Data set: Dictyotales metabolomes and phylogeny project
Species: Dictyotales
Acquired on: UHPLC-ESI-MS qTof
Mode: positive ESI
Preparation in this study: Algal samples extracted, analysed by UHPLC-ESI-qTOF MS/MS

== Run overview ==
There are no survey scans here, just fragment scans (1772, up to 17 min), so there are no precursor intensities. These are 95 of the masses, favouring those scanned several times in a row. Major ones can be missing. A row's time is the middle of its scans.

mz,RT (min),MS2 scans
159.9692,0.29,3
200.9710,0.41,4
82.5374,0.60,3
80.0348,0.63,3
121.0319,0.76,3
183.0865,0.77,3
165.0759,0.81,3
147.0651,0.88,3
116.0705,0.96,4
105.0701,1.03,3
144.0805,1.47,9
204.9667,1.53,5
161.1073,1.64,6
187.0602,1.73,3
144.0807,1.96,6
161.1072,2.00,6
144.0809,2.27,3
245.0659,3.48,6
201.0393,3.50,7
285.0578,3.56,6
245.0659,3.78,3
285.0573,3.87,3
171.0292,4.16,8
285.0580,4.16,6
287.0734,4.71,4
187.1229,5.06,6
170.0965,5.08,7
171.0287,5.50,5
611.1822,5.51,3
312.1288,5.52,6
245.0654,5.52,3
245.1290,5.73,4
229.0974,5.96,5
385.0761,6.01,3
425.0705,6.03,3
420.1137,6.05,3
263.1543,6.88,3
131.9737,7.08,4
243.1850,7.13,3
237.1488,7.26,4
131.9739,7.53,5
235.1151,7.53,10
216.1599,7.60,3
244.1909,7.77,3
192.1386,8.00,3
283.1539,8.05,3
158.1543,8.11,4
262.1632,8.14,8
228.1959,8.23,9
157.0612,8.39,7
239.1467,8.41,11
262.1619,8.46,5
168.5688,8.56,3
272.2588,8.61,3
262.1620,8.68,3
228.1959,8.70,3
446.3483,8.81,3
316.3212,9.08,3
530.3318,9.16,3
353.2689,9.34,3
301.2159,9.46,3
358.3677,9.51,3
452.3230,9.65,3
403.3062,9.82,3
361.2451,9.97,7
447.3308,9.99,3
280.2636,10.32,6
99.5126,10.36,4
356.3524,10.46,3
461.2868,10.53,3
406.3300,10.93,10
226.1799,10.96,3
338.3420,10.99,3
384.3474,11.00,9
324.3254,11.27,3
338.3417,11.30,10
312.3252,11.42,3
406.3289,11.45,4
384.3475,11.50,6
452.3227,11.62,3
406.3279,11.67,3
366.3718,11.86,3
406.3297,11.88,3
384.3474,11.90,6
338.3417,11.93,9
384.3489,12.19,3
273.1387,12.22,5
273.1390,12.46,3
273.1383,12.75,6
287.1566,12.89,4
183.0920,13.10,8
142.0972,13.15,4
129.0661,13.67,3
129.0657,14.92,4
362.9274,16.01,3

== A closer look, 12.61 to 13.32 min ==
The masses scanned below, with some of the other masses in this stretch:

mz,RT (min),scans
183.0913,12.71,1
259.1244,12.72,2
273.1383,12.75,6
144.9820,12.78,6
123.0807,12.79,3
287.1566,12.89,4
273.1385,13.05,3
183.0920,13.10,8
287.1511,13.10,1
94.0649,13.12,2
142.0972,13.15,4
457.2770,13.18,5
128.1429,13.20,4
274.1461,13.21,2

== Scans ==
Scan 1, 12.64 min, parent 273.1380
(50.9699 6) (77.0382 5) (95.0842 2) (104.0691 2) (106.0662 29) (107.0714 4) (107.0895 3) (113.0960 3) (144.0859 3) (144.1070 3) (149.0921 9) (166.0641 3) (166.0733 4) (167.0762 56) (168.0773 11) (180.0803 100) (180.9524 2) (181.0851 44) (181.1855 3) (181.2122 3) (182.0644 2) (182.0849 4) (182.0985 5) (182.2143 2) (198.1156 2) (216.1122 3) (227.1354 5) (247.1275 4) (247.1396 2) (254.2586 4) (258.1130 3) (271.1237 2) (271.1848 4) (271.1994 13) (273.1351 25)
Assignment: Ion formula probably C19H17N2+. This scan alone may not settle the call.

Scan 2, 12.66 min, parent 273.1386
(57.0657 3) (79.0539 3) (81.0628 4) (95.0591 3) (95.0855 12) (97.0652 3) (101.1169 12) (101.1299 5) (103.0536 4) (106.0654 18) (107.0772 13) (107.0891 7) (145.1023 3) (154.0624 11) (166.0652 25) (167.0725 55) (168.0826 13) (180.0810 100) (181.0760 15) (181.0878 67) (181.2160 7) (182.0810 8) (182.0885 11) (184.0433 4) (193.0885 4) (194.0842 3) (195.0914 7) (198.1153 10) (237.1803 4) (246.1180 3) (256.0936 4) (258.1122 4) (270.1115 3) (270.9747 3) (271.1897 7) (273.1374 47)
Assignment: Ion formula probably C19H17N2+.
Assigned peaks:
- 95.0855 C7H11+
- 106.0654 C7H8N+
- 166.0652 C12H8N+
- 167.0725 C12H9N+•
- 180.0810 C13H10N+ (loss of C6H7N)
- 181.0760 C12H9N2+ (loss of C7H8)
- 181.0878 C13H11N+•
- 195.0914 C13H11N2+ (loss of C6H6)
- 198.1153 C13H14N2+•
- 273.1374 C19H17N2+ precursor
Possible structures for C19H16N2 [M+H]+ (probability):
- N-methyl-N-phenylcarbazol-9-amine, CN(c1ccccc1)n1c2ccccc2c2ccccc21: 44%
- not listed: 56%

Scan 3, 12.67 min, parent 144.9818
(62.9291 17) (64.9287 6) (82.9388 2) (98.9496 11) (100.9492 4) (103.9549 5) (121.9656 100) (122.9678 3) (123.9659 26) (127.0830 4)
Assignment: Reads as inorganic or metal-containing ion.

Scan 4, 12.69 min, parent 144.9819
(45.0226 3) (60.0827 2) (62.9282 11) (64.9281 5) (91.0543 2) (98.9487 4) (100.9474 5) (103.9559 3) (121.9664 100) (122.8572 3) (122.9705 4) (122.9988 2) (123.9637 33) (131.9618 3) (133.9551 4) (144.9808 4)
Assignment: Reads as inorganic or metal-containing ion.

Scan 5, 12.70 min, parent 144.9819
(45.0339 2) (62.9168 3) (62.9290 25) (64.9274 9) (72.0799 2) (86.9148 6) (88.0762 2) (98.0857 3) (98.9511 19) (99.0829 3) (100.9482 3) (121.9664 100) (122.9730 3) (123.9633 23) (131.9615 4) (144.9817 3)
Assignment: Reads as inorganic or metal-containing ion.

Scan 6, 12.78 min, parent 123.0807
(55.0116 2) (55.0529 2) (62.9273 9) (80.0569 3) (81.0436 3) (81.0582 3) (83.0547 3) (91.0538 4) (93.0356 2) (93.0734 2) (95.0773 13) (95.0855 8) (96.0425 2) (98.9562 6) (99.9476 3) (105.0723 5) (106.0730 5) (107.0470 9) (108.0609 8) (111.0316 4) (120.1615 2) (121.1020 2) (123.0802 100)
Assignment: The ion is C8H11O+. This scan alone may not settle the call.

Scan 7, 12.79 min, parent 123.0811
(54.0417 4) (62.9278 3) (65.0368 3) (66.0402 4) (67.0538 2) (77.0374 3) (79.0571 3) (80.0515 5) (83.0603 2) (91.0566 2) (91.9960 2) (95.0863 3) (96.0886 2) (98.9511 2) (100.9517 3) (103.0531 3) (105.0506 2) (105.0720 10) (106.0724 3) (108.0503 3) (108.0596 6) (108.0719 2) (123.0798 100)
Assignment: Mass differences fit H2O to 105.0720, CO to 95.0863. Fragments with one fitting formula: 95.0863 C7H11+, 67.0538 C5H7+. No formula scored well. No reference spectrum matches.

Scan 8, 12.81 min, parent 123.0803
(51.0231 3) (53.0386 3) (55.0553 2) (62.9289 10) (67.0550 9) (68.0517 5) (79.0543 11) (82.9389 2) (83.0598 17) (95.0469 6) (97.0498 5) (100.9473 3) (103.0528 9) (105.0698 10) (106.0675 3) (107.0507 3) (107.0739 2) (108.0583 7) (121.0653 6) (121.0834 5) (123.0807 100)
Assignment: The ion is C8H11O+.

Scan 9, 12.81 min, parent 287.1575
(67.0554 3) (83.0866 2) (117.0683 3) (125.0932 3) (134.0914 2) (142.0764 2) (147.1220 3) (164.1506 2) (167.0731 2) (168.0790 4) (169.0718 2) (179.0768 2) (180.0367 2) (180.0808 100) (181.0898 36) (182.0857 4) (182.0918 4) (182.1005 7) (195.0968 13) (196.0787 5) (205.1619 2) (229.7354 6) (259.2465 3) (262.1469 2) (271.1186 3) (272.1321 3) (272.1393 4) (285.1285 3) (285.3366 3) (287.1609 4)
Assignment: Ion C17H23N2S+, likely [M+H]+ of C17H22N2S; structure open.
Assigned peaks:
- 180.0808 C13H10N+
- 182.1005 C10H16NS+
- 287.1609 C17H23N2S+ precursor

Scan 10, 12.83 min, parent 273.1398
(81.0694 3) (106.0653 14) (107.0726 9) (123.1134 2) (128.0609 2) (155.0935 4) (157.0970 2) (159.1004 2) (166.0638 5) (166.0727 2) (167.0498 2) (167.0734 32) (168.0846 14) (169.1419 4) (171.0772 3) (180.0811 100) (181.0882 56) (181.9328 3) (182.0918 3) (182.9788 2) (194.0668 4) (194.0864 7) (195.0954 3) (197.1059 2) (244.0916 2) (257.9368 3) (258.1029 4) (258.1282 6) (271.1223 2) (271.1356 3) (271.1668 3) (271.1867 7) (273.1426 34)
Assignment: Ion C19H17N2+, likely [M+H]+ of C19H16N2; structure open. This scan alone may not settle the call.
Assigned peaks:
- 106.0653 C7H8N+
- 167.0734 C12H9N+•
- 180.0811 C13H10N+ (loss of C6H7N)
- 181.0882 C13H11N+•

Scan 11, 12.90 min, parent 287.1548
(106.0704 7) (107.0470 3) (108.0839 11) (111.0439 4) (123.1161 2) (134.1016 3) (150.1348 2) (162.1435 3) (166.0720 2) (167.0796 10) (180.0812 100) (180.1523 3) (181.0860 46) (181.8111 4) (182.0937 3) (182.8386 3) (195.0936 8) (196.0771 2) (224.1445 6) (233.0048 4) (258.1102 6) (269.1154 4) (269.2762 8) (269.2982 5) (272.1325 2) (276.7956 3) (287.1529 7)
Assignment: Ion C20H19N2+, likely [M+H]+ of C20H18N2; structure open. This scan alone may not settle the call.
Assigned peaks:
- 180.0812 C13H10N+
- 287.1529 C20H19N2+ precursor

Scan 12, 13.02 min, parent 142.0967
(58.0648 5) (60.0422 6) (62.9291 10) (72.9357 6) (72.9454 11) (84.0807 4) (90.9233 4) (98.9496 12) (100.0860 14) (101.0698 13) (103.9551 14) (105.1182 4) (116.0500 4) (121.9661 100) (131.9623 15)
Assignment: Mass differences fit C2H2O to 100.0860. Fragments with one fitting formula: 100.0860 C4H10N3+, 58.0648 C3H8N+. No formula scored well. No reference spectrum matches.

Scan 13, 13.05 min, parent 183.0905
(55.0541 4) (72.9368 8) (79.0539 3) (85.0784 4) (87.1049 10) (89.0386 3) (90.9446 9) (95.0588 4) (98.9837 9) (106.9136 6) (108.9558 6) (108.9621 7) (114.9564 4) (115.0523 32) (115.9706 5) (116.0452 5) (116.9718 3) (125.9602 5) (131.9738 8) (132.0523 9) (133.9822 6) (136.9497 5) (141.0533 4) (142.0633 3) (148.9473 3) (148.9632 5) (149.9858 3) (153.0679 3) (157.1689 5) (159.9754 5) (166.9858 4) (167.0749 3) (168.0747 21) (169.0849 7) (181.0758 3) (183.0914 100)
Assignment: The ion is C12H11N2+. This scan alone may not settle the call.

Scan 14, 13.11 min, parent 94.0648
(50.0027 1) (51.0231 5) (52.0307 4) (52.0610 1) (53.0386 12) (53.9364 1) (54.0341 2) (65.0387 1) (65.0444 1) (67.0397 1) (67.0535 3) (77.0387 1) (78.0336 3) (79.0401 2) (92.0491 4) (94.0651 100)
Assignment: The ion is C6H8N+. Class: Pyridines and derivatives.
Assigned peaks:
- 50.0027 C3N+ (loss of C3H8)
- 51.0231 C4H3+ (loss of C2H5N)
- 53.0386 C4H5+ (loss of C2H3N)
- 54.0341 C3H4N+ (loss of C3H4)
- 65.0387 C5H5+ (loss of CH3N)
- 67.0535 C5H7+ (loss of HCN)
- 77.0387 C6H5+ (loss of NH3)
- 78.0336 C5H4N+ (loss of CH4)
- 94.0651 C6H8N+ precursor

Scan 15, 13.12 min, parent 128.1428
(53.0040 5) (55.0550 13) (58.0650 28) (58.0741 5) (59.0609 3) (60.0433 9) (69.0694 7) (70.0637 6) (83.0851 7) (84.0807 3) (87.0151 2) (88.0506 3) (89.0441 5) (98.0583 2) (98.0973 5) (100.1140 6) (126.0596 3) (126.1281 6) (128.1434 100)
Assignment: Ion C8H18N+, likely [M+H]+ of C8H17N; structure open.
Assigned peaks:
- 55.0550 C4H7+ (loss of C4H11N)
- 58.0650 C3H8N+ (loss of C5H10)
- 69.0694 C5H9+ (loss of C3H9N)
- 83.0851 C6H11+ (loss of C2H7N)
- 84.0807 C5H10N+ (loss of C3H8)
- 98.0973 C6H12N+ (loss of C2H6)
- 128.1434 C8H18N+ precursor

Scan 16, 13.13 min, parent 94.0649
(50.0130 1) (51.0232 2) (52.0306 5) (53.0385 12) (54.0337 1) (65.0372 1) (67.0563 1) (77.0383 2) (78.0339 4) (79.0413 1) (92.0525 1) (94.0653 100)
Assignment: The ion is C6H8N+. Class: Pyridines and derivatives.
Assigned peaks:
- 51.0232 C4H3+ (loss of C2H5N)
- 53.0385 C4H5+ (loss of C2H3N)
- 77.0383 C6H5+ (loss of NH3)
- 78.0339 C5H4N+ (loss of CH4)
- 94.0653 C6H8N+ precursor

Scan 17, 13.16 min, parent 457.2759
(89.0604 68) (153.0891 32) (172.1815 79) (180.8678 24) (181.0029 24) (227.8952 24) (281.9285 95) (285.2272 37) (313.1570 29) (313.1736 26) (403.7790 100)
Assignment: Fragments with one fitting formula: 172.1815 C9H22N3+, 89.0604 C4H9O2+. Commonly read as 89.0604 (polyethylene glycol unit), though other structures fit. No formula scored well. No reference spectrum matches.

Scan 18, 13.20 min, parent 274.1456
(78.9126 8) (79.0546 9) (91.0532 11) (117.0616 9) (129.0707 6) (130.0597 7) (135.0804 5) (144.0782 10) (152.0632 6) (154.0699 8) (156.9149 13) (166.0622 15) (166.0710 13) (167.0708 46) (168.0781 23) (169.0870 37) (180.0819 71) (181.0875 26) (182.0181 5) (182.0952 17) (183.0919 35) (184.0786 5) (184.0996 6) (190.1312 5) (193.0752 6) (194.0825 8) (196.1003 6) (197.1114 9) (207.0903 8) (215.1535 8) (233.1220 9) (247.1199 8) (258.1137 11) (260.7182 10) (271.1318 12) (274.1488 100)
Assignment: Fragments with one fitting formula: 129.0707 C10H9+, 79.0546 C6H7+. No formula scored well. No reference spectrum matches.

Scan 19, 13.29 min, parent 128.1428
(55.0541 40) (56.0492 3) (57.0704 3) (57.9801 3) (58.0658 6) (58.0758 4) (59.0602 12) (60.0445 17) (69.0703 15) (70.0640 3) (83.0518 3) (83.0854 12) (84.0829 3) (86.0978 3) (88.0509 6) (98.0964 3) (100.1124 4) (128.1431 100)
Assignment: Ion C8H18N+, likely [M+H]+ of C8H17N; structure open.
Assigned peaks:
- 55.0541 C4H7+ (loss of C4H11N)
- 56.0492 C3H6N+ (loss of C5H12)
- 57.0704 C4H9+ (loss of C4H9N)
- 58.0658 C3H8N+ (loss of C5H10)
- 69.0703 C5H9+ (loss of C3H9N)
- 83.0854 C6H11+ (loss of C2H7N)
- 98.0964 C6H12N+ (loss of C2H6)
- 100.1124 C6H14N+ (loss of C2H4)
- 128.1431 C8H18N+ precursor

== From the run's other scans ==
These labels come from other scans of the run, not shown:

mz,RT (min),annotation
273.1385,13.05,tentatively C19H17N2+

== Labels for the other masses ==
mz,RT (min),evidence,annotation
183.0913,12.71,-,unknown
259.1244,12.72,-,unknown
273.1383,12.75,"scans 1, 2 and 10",probably C19H16N2 [M+H]+
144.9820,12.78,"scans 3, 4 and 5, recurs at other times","probably an inorganic or metal-containing ion (perhaps background, or a peak's tail)"
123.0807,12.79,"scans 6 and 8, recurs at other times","probably C8H11O+ (perhaps background, or a peak's tail)"
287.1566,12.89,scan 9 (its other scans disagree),probably C17H22N2S [M+H]+
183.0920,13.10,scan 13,probably C12H11N2+
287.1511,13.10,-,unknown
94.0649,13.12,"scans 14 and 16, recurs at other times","C6H8N+ (perhaps background, or a peak's tail)"
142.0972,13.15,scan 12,unknown
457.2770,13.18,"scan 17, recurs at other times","unknown (perhaps background, or a peak's tail)"
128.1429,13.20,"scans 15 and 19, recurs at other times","probably C8H17N [M+H]+ (perhaps background, or a peak's tail)"
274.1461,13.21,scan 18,unknown